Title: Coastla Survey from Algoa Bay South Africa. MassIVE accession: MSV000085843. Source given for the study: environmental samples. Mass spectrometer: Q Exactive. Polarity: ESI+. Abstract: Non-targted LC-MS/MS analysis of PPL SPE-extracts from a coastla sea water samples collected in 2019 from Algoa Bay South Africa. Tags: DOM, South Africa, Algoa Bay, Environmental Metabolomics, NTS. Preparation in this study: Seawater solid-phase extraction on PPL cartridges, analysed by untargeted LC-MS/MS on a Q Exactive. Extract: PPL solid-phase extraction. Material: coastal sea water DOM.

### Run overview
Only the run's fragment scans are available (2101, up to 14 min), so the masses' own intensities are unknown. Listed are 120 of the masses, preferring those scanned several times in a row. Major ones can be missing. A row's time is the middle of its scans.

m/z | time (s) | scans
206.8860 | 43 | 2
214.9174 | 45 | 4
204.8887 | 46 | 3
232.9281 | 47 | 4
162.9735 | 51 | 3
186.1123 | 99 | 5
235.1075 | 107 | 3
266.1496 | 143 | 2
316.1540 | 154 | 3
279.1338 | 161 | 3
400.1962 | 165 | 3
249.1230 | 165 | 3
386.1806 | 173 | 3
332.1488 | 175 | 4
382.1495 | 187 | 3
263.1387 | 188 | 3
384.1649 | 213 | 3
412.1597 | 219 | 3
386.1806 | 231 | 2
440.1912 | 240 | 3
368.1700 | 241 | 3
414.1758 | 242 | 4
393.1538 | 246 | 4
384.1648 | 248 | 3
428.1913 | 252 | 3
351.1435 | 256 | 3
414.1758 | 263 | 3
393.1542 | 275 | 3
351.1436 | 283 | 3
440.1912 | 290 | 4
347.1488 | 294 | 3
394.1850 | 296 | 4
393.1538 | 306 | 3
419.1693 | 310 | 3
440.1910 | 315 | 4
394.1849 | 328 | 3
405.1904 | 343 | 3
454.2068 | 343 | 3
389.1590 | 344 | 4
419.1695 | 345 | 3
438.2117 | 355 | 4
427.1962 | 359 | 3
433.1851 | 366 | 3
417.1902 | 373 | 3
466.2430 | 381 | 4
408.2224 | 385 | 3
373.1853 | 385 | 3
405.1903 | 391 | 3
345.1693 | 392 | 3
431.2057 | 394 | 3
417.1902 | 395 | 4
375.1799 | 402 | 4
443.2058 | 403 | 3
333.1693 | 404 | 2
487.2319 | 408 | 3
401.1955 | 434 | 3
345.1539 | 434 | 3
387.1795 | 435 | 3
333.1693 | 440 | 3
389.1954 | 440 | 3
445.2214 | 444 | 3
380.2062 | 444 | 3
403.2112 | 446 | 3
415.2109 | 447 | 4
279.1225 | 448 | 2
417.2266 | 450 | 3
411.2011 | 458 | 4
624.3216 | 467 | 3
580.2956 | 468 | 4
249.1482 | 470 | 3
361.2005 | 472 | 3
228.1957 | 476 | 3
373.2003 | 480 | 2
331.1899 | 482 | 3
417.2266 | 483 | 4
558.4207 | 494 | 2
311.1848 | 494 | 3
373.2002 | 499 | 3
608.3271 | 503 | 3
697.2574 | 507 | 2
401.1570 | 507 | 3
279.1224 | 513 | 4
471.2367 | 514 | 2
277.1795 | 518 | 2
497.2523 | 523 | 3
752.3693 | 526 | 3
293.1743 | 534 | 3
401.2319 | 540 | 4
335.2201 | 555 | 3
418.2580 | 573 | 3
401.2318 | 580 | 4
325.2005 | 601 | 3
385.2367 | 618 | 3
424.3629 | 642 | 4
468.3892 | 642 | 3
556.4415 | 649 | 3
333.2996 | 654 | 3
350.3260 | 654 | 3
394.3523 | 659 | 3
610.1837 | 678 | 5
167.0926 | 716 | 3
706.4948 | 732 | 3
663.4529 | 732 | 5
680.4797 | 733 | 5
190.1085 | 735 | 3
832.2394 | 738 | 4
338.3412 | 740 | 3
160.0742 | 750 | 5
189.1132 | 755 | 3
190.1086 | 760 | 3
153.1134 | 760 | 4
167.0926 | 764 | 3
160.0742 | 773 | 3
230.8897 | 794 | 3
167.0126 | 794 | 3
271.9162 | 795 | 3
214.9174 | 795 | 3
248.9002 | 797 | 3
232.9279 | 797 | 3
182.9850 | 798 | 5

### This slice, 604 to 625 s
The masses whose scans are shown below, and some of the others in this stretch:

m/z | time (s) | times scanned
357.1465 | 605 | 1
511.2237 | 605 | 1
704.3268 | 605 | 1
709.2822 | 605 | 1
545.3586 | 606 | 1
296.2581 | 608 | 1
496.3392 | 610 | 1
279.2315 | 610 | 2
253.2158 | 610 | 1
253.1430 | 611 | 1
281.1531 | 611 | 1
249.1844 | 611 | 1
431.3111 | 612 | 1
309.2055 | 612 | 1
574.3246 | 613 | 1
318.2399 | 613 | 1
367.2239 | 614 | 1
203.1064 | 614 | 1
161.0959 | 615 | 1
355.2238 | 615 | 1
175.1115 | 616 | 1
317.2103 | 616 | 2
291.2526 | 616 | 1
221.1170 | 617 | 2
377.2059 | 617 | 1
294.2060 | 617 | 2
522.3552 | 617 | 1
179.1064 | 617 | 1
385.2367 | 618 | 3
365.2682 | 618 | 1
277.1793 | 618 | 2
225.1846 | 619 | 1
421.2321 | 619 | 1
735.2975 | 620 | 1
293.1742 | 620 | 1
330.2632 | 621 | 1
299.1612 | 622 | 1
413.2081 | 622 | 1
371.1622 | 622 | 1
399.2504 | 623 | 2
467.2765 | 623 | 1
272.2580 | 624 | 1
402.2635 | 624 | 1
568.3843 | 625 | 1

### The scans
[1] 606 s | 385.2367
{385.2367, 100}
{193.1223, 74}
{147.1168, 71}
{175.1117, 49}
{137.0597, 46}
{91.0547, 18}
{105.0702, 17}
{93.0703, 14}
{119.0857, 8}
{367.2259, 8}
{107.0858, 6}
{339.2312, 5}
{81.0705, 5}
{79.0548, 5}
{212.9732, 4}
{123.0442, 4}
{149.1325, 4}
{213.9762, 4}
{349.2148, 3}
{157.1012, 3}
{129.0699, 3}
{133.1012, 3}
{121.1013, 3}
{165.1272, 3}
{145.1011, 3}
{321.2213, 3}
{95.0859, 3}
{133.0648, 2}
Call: The ion is C24H33O4+. (p = 1.00).
Peak formulas, by exact mass: 79.0548: C6H7+; 81.0705: C6H9+; 91.0547: C7H7+; 93.0703: C7H9+; 105.0702: C8H9+; 107.0858: C8H11+; 119.0857: C9H11+; 121.1013: C9H13+; 123.0442: C7H7O2+; 129.0699: C10H9+; 133.1012: C10H13+; 137.0597: C8H9O2+; 145.1011: C11H13+; 147.1168: C11H15+; 149.1325: C11H17+; 157.1012: C12H13+; 165.1272: C11H17O+; 175.1117: C12H15O+; 193.1223: C12H17O2+; 385.2367: C24H33O4+ precursor

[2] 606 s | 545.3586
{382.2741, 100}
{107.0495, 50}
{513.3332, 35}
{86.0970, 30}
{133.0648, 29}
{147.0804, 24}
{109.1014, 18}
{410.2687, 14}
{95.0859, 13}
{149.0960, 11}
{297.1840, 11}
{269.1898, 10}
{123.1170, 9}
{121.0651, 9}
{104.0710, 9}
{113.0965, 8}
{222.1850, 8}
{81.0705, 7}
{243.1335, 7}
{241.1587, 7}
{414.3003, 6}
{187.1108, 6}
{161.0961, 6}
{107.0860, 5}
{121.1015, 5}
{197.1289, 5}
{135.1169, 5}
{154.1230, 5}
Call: Likely formula C31H48N2O6 ([M+H]+, ion C31H49N2O6+). (p = 0.93).
Peak formulas, by exact mass: 81.0705: C6H9+; 86.0970: C5H12N+; 95.0859: C7H11+; 104.0710: C4H10NO2+; 107.0495: C7H7O+; 107.0860: C8H11+; 109.1014: C8H13+; 113.0965: C7H13O+; 121.0651: C8H9O+; 121.1015: C9H13+; 123.1170: C9H15+; 133.0648: C9H9O+; 135.1169: C10H15+; 147.0804: C10H11O+; 149.0960: C10H13O+; 154.1230: C9H16NO+; 161.0961: C11H13O+; 197.1289: C10H17N2O2+; 222.1850: C14H24NO+; 241.1587: C17H21O+; 243.1335: C11H19N2O4+; 269.1898: C19H25O+; 382.2741: C25H36NO2+; 410.2687: C26H36NO3+; 414.3003: C26H40NO3+; 513.3332: C30H45N2O5+ (CH4O lost)

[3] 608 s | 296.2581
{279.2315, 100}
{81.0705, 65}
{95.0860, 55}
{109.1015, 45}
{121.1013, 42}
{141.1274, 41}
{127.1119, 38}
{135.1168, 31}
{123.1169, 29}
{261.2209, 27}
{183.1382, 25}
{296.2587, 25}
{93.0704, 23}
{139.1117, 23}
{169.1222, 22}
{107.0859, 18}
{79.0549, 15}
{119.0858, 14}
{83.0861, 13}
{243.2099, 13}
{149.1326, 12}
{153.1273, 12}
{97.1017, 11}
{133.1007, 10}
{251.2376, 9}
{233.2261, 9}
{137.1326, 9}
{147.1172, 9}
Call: The ion is C18H34NO2+. (p = 0.98).
Peak formulas, by exact mass: 79.0549: C6H7+; 81.0705: C6H9+; 83.0861: C6H11+; 93.0704: C7H9+; 95.0860: C7H11+; 97.1017: C7H13+; 107.0859: C8H11+; 109.1015: C8H13+; 119.0858: C9H11+; 121.1013: C9H13+; 123.1169: C9H15+; 127.1119: C8H15O+; 133.1007: C10H13+; 135.1168: C10H15+; 137.1326: C10H17+; 139.1117: C9H15O+; 141.1274: C9H17O+; 147.1172: C11H15+; 149.1326: C11H17+; 153.1273: C10H17O+; 169.1222: C10H17O2+; 183.1382: C11H19O2+; 233.2261: C17H29+ (CH5NO2 lost); 251.2376: C17H31O+ (CH3NO lost); 261.2209: C18H29O+ (H2O + NH3 lost); 279.2315: C18H31O2+ (NH3 lost); 296.2587: C18H34NO2+ precursor

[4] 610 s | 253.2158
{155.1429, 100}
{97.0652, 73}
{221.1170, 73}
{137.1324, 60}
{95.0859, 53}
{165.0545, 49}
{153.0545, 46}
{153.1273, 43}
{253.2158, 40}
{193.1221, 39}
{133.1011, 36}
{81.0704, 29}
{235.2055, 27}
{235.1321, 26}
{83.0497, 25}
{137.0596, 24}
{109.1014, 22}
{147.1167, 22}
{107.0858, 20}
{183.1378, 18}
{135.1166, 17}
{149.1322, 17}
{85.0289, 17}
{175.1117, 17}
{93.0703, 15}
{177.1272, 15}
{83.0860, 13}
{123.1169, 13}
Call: The ion is C16H29O2+. (p = 0.92).
Peak formulas, by exact mass: 81.0704: C6H9+; 83.0497: C5H7O+; 83.0860: C6H11+; 85.0289: C4H5O2+; 93.0703: C7H9+; 95.0859: C7H11+; 97.0652: C6H9O+; 107.0858: C8H11+; 109.1014: C8H13+; 123.1169: C9H15+; 133.1011: C10H13+; 135.1166: C10H15+; 137.1324: C10H17+; 149.1322: C11H17+; 153.1273: C10H17O+; 155.1429: C10H19O+ (C6H10O lost); 183.1378: C11H19O2+ (C5H10 lost); 235.2055: C16H27O+ (H2O lost); 253.2158: C16H29O2+ precursor

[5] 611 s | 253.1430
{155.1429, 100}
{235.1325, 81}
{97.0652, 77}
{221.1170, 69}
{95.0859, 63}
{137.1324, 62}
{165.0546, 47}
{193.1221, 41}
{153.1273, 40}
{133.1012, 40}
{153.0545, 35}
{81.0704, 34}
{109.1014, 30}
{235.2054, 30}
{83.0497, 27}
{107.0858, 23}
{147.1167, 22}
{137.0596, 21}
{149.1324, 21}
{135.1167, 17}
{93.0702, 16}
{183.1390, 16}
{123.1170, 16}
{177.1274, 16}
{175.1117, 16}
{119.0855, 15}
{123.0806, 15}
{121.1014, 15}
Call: Ion formula probably C14H21O4+. (p = 0.89).
Peak formulas, by exact mass: 81.0704: C6H9+; 83.0497: C5H7O+; 93.0702: C7H9+; 95.0859: C7H11+; 97.0652: C6H9O+; 107.0858: C8H11+; 109.1014: C8H13+; 119.0855: C9H11+; 121.1014: C9H13+; 123.0806: C8H11O+; 123.1170: C9H15+; 133.1012: C10H13+; 135.1167: C10H15+; 137.0596: C8H9O2+; 137.1324: C10H17+; 147.1167: C11H15+; 149.1324: C11H17+; 153.0545: C8H9O3+; 153.1273: C10H17O+; 155.1429: C10H19O+ (C4H2O3 lost); 165.0546: C9H9O3+ (C5H12O lost); 175.1117: C12H15O+ (C2H6O3 lost); 177.1274: C12H17O+ (C2H4O3 lost); 183.1390: C11H19O2+ (C3H2O2 lost); 193.1221: C12H17O2+ (C2H4O2 lost); 221.1170: C13H17O3+ (CH4O lost); 235.1325: C14H19O3+ (H2O lost)

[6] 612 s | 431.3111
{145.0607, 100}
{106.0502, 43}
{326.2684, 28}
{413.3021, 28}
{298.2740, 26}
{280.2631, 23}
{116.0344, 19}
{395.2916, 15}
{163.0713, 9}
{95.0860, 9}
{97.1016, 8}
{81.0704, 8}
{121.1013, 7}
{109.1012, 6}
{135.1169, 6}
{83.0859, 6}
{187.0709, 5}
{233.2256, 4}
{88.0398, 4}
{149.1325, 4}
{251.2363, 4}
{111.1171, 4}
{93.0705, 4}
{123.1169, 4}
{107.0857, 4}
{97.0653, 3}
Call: Likely formula C22H42N2O6 ([M+H]+, ion C22H43N2O6+). (p = 0.98).
Peak formulas, by exact mass: 81.0704: C6H9+; 83.0859: C6H11+; 88.0398: C3H6NO2+; 95.0860: C7H11+; 97.1016: C7H13+; 106.0502: C3H8NO3+; 109.1012: C8H13+; 116.0344: C4H6NO3+; 121.1013: C9H13+; 135.1169: C10H15+; 145.0607: C5H9N2O3+; 149.1325: C11H17+; 163.0713: C5H11N2O4+; 187.0709: C7H11N2O4+; 280.2631: C18H34NO+; 298.2740: C18H36NO2+; 395.2916: C22H39N2O4+ (2 H2O lost); 413.3021: C22H41N2O5+ (H2O lost)

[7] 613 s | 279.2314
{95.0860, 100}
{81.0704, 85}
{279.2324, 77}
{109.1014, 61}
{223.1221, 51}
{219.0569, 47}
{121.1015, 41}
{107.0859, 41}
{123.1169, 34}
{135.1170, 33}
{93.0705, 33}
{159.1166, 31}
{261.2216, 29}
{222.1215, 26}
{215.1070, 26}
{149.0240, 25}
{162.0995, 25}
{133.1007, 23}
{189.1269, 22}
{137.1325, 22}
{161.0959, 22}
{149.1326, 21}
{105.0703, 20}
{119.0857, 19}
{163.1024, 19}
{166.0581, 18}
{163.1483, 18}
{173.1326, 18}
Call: Probably FA 18:3, C18H30O2, as [M+H]+. (p = 0.78).
Peak formulas, by exact mass: 81.0704: C6H9+; 93.0705: C7H9+; 95.0860: C7H11+; 105.0703: C8H9+; 107.0859: C8H11+; 109.1014: C8H13+; 119.0857: C9H11+; 121.1015: C9H13+; 123.1169: C9H15+; 133.1007: C10H13+; 135.1170: C10H15+; 137.1325: C10H17+; 149.1326: C11H17+; 163.1483: C12H19+; 261.2216: C18H29O+ (H2O lost); 279.2324: C18H31O2+ precursor

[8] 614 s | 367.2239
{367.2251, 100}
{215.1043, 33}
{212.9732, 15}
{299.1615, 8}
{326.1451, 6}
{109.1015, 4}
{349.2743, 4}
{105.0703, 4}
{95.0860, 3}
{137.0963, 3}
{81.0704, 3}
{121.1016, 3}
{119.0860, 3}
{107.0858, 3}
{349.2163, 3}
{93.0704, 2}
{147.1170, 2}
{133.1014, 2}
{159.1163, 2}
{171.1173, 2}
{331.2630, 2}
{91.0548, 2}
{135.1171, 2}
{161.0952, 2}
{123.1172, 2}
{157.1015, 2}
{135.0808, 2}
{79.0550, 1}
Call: Ion formula probably C22H32NaO3+. (p = 0.69).
Peak formulas, by exact mass: 79.0550: C6H7+; 81.0704: C6H9+; 91.0548: C7H7+; 93.0704: C7H9+; 95.0860: C7H11+; 105.0703: C8H9+; 107.0858: C8H11+; 109.1015: C8H13+; 119.0860: C9H11+; 121.1016: C9H13+; 123.1172: C9H15+; 133.1014: C10H13+; 135.0808: C9H11O+; 135.1171: C10H15+; 137.0963: C9H13O+; 147.1170: C11H15+; 157.1015: C12H13+; 159.1163: C12H15+; 171.1173: C13H15+; 215.1043: C12H16NaO2+; 299.1615: C17H24NaO3+ (C5H8 lost); 367.2251: C22H32NaO3+ precursor

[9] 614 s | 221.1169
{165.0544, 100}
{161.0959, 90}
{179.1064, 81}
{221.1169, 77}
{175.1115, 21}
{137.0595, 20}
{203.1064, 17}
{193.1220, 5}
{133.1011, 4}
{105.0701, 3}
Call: Likely formula C13H16O3 ([M+H]+, ion C13H17O3+). (p = 0.82).
Ranked candidates for C13H16O3 [M+H]+: CC(=O)C=CC12OC1(C)C=CC(=O)C2(C)C 15%; 7-tert-butyl-1-oxaspiro[4.5]deca-6,9-diene-2,8-dione, CC(C)(C)C1=CC2(C=CC1=O)CCC(=O)O2 5%; something else 80%
Peak formulas, by exact mass: 133.1011: C10H13+ (C3H4O3 lost); 137.0595: C8H9O2+ (C5H8O lost); 161.0959: C11H13O+ (C2H4O2 lost); 165.0544: C9H9O3+ (C4H8 lost); 175.1115: C12H15O+ (CH2O2 lost); 179.1064: C11H15O2+ (C2H2O lost); 193.1220: C12H17O2+ (CO lost); 203.1064: C13H15O2+ (H2O lost); 221.1169: C13H17O3+ precursor

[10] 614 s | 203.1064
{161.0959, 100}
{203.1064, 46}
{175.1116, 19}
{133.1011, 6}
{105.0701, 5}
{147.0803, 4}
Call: Comes out with scan 9, and the two masses fit one molecule, C13H16O3, as [M+H]+ there and [M+H-H2O]+ here. The ion is then C13H15O2+.
Peak formulas, by exact mass: 105.0701: C8H9+ (C5H6O2 lost); 133.1011: C10H13+ (C3H2O2 lost); 161.0959: C11H13O+ (C2H2O lost); 175.1116: C12H15O+ (CO lost); 203.1064: C13H15O2+ precursor

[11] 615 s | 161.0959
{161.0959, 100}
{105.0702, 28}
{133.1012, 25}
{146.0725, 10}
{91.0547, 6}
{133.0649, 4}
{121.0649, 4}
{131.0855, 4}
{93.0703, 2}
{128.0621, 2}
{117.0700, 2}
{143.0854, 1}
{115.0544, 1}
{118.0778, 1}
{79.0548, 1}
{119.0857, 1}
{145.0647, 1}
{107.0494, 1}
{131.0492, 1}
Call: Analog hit: 4-Phenyl-3-buten-2-one | CC(=O)C=Cc1ccccc1 | [M+H]+ | delta +14.0157 | +CH2. Likely C11H12O, observed as [M+H]+. Most simply one more CH2 (methylated form or homolog), position undetermined. The formula is firmer than the structure.
Peak formulas, by exact mass: 79.0548: C6H7+ (C5H6O lost); 91.0547: C7H7+ (C4H6O lost); 93.0703: C7H9+ (C4H4O lost); 105.0702: C8H9+ (C3H4O lost); 107.0494: C7H7O+ (C4H6 lost); 115.0544: C9H7+ (C2H6O lost); 117.0700: C9H9+ (C2H4O lost); 119.0857: C9H11+ (C2H2O lost); 121.0649: C8H9O+ (C3H4 lost); 131.0492: C9H7O+ (C2H6 lost); 131.0855: C10H11+ (CH2O lost); 133.1012: C10H13+ (CO lost); 143.0854: C11H11+ (H2O lost); 145.0647: C10H9O+ (CH4 lost); 146.0725: C10H10O+•; 161.0959: C11H13O+ precursor

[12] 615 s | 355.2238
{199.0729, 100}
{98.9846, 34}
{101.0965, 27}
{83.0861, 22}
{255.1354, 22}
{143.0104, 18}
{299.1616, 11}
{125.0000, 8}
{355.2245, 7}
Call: Likely formula C16H35O6P ([M+H]+, ion C16H36O6P+). (p = 0.99).
Ranked candidates for C16H35O6P [M+H]+: CCCCOCCOP(=O)(OCCCC)OCCOCCCC (in silico) 22%; something else 78%
Peak formulas, by exact mass: 83.0861: C6H11+; 98.9846: H4O4P+; 101.0965: C6H13O+; 125.0000: C2H6O4P+; 143.0104: C2H8O5P+; 199.0729: C6H16O5P+; 255.1354: C10H24O5P+; 299.1616: C12H28O6P+ (C4H8 lost); 355.2245: C16H36O6P+ precursor

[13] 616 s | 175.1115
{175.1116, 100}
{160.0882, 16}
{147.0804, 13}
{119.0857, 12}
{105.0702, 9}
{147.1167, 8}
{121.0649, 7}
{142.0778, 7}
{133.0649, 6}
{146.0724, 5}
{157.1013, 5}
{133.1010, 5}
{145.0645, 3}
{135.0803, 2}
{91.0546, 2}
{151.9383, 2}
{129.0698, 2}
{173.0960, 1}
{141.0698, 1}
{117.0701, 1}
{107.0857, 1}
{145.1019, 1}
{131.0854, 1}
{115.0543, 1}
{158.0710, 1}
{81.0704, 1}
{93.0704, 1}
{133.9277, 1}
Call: The ion is C12H15O+. (p = 1.00).
Peak formulas, by exact mass: 81.0704: C6H9+ (C6H6O lost); 91.0546: C7H7+ (C5H8O lost); 105.0702: C8H9+ (C4H6O lost); 107.0857: C8H11+ (C4H4O lost); 115.0543: C9H7+ (C3H8O lost); 117.0701: C9H9+ (C3H6O lost); 119.0857: C9H11+ (C3H4O lost); 121.0649: C8H9O+ (C4H6 lost); 129.0698: C10H9+ (C2H6O lost); 131.0854: C10H11+ (C2H4O lost); 133.0649: C9H9O+ (C3H6 lost); 133.1010: C10H13+ (C2H2O lost); 135.0803: C9H11O+ (C3H4 lost); 141.0698: C11H9+; 142.0778: C11H10+•; 145.0645: C10H9O+ (C2H6 lost); 145.1019: C11H13+ (CH2O lost); 146.0724: C10H10O+•; 147.0804: C10H11O+ (C2H4 lost); 147.1167: C11H15+ (CO lost); 157.1013: C12H13+ (H2O lost); 160.0882: C11H12O+•; 175.1116: C12H15O+ precursor

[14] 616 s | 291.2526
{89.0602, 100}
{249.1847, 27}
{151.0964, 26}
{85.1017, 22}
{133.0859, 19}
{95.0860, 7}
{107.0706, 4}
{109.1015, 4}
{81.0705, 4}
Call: Likely formula C16H34O4 ([M+H]+, ion C16H35O4+). (p = 0.95).
Peak formulas, by exact mass: 85.1017: C6H13+; 95.0860: C7H11+; 107.0706: C4H11O3+; 109.1015: C8H13+; 151.0964: C6H15O4+

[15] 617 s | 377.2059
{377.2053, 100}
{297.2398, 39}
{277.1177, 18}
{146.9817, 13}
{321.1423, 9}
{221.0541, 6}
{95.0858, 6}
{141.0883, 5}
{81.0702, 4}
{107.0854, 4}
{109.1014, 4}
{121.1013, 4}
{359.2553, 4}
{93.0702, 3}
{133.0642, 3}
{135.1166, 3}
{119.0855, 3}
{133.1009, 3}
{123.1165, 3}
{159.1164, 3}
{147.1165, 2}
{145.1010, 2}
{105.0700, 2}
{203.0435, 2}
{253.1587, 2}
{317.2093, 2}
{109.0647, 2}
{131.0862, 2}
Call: Appears at about the same time as scan 12, and the two masses fit one molecule, C16H35O6P, as [M+H]+ there and [M+Na]+ here. The ion is then C16H35NaO6P+.
Ranked candidates for C16H35O6P [M+Na]+: CCCCOCCOP(=O)(OCCCC)OCCOCCCC (in silico) 20%; something else 80%
Peak formulas, by exact mass: 81.0702: C6H9+; 93.0702: C7H9+; 95.0858: C7H11+; 105.0700: C8H9+; 107.0854: C8H11+; 109.0647: C7H9O+; 109.1014: C8H13+; 119.0855: C9H11+; 121.1013: C9H13+; 123.1165: C9H15+; 131.0862: C10H11+; 133.0642: C9H9O+; 133.1009: C10H13+; 135.1166: C10H15+; 141.0883: C6H14NaO2+; 145.1010: C11H13+; 146.9817: C2H5NaO4P+; 147.1165: C11H15+; 159.1164: C12H15+; 277.1177: C10H23NaO5P+; 297.2398: C16H34NaO3+ (HPO3 lost); 377.2053: C16H35NaO6P+ precursor

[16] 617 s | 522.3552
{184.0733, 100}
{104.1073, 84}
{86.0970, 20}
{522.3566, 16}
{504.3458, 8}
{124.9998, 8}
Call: [M+H]+ of LPC 18:1, C26H52NO7P (rule-based lipid annotation).
Peak formulas, by exact mass: 86.0970: C5H12N+; 104.1073: C5H14NO+; 124.9998: C2H6O4P+; 184.0733: C5H15NO4P+; 504.3458: C26H51NO6P+ (H2O lost); 522.3566: C26H53NO7P+ precursor

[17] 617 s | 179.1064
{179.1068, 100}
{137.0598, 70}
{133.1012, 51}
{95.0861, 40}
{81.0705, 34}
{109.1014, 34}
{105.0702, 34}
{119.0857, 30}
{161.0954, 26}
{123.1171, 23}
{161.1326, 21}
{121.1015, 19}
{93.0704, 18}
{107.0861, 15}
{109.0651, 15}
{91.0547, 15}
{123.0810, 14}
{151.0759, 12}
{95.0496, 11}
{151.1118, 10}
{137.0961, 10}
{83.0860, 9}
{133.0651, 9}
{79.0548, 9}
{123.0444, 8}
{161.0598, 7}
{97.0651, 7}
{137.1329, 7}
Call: The ion is C11H15O2+. (p = 1.00).
Peak formulas, by exact mass: 79.0548: C6H7+; 81.0705: C6H9+ (C5H6O2 lost); 83.0860: C6H11+ (C5H4O2 lost); 91.0547: C7H7+ (C4H8O2 lost); 93.0704: C7H9+ (C4H6O2 lost); 95.0496: C6H7O+ (C5H8O lost); 95.0861: C7H11+ (C4H4O2 lost); 97.0651: C6H9O+ (C5H6O lost); 105.0702: C8H9+ (C3H6O2 lost); 107.0861: C8H11+ (C3H4O2 lost); 109.0651: C7H9O+ (C4H6O lost); 109.1014: C8H13+ (C3H2O2 lost); 119.0857: C9H11+ (C2H4O2 lost); 121.1015: C9H13+ (C2H2O2 lost); 123.0444: C7H7O2+ (C4H8 lost); 123.0810: C8H11O+ (C3H4O lost); 123.1171: C9H15+ (C2O2 lost); 133.0651: C9H9O+ (C2H6O lost); 133.1012: C10H13+ (CH2O2 lost); 137.0598: C8H9O2+ (C3H6 lost); 137.0961: C9H13O+ (C2H2O lost); 151.0759: C9H11O2+ (C2H4 lost); 151.1118: C10H15O+ (CO lost); 179.1068: C11H15O2+ precursor

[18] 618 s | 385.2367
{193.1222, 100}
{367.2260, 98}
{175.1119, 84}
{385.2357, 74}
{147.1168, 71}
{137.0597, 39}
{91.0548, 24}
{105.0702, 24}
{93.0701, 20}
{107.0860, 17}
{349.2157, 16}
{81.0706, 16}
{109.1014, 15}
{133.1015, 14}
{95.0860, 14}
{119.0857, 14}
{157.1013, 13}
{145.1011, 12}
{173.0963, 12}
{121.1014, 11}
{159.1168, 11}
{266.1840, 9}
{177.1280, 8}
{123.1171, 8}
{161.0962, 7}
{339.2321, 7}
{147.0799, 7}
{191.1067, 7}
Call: Possibly a dimer of the ion at 193.1222. Neutral losses: H2O to 367.2260, 2 H2O to 349.2157. Small ions: 159.1168 C12H15+, 157.1013 C12H13+, 147.1168 C11H15+, 145.1011 C11H13+, 133.1015 C10H13+, 123.1171 C9H15+, 121.1014 C9H13+, 119.0857 C9H11+, 109.1014 C8H13+, 107.0860 C8H11+, 105.0702 C8H9+, 95.0860 C7H11+, 93.0701 C7H9+, 91.0548 C7H7+. Commonly read as 91.0548 (benzyl or tropylium), though other structures fit.

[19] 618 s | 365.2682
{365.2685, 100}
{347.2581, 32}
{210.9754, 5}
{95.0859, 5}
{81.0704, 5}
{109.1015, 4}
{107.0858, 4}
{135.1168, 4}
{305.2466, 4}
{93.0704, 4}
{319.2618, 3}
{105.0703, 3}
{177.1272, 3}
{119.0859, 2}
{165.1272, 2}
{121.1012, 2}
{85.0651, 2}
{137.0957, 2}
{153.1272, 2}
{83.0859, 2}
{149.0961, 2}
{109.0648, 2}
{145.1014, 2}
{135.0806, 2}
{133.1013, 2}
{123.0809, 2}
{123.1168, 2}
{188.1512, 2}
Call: Likely formula C22H36O4 ([M+H]+, ion C22H37O4+). (p = 0.74).
Peak formulas, by exact mass: 81.0704: C6H9+; 83.0859: C6H11+; 85.0651: C5H9O+; 93.0704: C7H9+; 95.0859: C7H11+; 105.0703: C8H9+; 107.0858: C8H11+; 109.0648: C7H9O+; 109.1015: C8H13+; 119.0859: C9H11+; 121.1012: C9H13+; 123.0809: C8H11O+; 123.1168: C9H15+; 133.1013: C10H13+; 135.0806: C9H11O+; 135.1168: C10H15+; 137.0957: C9H13O+; 145.1014: C11H13+; 149.0961: C10H13O+; 153.1272: C10H17O+; 165.1272: C11H17O+; 177.1272: C12H17O+; 347.2581: C22H35O3+ (H2O lost); 365.2685: C22H37O4+ precursor

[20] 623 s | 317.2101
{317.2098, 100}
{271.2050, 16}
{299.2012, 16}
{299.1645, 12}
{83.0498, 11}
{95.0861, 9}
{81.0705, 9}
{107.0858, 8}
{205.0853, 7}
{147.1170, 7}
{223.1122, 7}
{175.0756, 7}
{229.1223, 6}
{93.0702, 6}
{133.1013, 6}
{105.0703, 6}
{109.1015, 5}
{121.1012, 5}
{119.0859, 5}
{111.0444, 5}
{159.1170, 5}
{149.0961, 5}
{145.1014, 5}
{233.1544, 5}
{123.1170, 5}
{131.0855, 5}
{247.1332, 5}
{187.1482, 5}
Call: The ion is C20H29O3+. (p = 0.97).
Peak formulas, by exact mass: 81.0705: C6H9+; 83.0498: C5H7O+; 93.0702: C7H9+; 95.0861: C7H11+; 105.0703: C8H9+; 107.0858: C8H11+; 109.1015: C8H13+; 111.0444: C6H7O2+; 119.0859: C9H11+; 121.1012: C9H13+; 123.1170: C9H15+; 131.0855: C10H11+; 133.1013: C10H13+; 145.1014: C11H13+; 147.1170: C11H15+; 149.0961: C10H13O+; 159.1170: C12H15+; 175.0756: C11H11O2+; 187.1482: C14H19+; 205.0853: C12H13O3+; 229.1223: C15H17O2+ (C5H12O lost); 233.1544: C15H21O2+ (C5H8O lost); 247.1332: C15H19O3+ (C5H10 lost); 299.2012: C20H27O2+ (H2O lost); 317.2098: C20H29O3+ precursor

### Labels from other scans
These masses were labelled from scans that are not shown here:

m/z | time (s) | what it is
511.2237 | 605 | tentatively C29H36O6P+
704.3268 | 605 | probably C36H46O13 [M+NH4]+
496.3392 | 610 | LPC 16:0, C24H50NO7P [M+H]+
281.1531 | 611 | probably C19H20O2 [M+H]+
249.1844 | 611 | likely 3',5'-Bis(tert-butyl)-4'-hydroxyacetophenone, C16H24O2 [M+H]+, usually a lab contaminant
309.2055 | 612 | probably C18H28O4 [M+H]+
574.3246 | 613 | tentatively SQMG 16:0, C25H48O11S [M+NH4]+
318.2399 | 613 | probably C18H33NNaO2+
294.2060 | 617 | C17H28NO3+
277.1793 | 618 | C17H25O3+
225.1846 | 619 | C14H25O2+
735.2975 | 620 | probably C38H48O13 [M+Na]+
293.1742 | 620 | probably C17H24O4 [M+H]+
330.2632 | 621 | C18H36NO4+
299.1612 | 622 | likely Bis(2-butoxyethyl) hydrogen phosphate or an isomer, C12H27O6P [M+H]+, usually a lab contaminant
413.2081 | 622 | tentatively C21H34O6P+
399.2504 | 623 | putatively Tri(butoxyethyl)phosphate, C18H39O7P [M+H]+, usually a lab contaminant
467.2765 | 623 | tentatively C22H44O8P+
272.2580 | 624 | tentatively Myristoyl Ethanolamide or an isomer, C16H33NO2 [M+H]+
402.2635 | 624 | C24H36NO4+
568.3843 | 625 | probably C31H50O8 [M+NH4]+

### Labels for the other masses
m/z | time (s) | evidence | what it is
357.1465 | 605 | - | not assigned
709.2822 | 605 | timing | probably [M+Na]+ of the molecule that gives 704.3268 (C36H46O13)
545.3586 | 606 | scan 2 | probably C31H48N2O6 [M+H]+
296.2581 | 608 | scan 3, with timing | probably [M+NH4]+ of the molecule that gives 279.2315 (likely FA 18:3)
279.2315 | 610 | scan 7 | likely FA 18:3, C18H30O2 [M+H]+
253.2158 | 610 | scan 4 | C16H29O2+
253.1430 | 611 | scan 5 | tentatively C14H21O4+
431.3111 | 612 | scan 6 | probably C22H42N2O6 [M+H]+
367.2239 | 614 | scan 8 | tentatively C22H32NaO3+
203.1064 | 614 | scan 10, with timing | probably [M+H-H2O]+ of the molecule that gives 221.1170 (C13H16O3)
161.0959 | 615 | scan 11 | probably C11H12O [M+H]+
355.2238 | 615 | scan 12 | probably C16H35O6P [M+H]+
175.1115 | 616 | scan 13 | C12H15O+
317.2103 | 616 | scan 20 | C20H29O3+
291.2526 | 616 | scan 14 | probably C16H34O4 [M+H]+
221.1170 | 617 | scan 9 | probably C13H16O3 [M+H]+
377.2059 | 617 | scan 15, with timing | probably [M+Na]+ of the molecule that gives 355.2238 (C16H35O6P)
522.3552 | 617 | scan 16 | LPC 18:1, C26H52NO7P [M+H]+
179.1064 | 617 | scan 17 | C11H15O2+
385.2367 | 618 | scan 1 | C24H33O4+
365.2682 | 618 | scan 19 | probably C22H36O4 [M+H]+
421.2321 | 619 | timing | probably [M+Na]+ of the molecule that gives 399.2504 (putatively Tri(butoxyethyl)phosphate), usually a lab contaminant
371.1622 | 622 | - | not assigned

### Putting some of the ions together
- At 605 s, 2 masses probably come from one molecule, C36H46O13: 704.3268 [M+NH4]+ and 709.2822 [M+Na]+.
- At 610 s, 2 masses probably come from one molecule, likely FA 18:3 (C18H30O2): 279.2315 [M+H]+ and 296.2581 [M+NH4]+.
- At 615 s, 2 masses probably come from one molecule, C16H35O6P: 355.2238 [M+H]+ and 377.2059 [M+Na]+.
- At 617 s, 2 masses probably come from one molecule, C13H16O3: 221.1170 [M+H]+ and 203.1064 [M+H-H2O]+.
- At 623 s, 2 masses probably come from one molecule, putatively Tri(butoxyethyl)phosphate (C18H39O7P), usually a lab contaminant: 399.2504 [M+H]+ and 421.2321 [M+Na]+.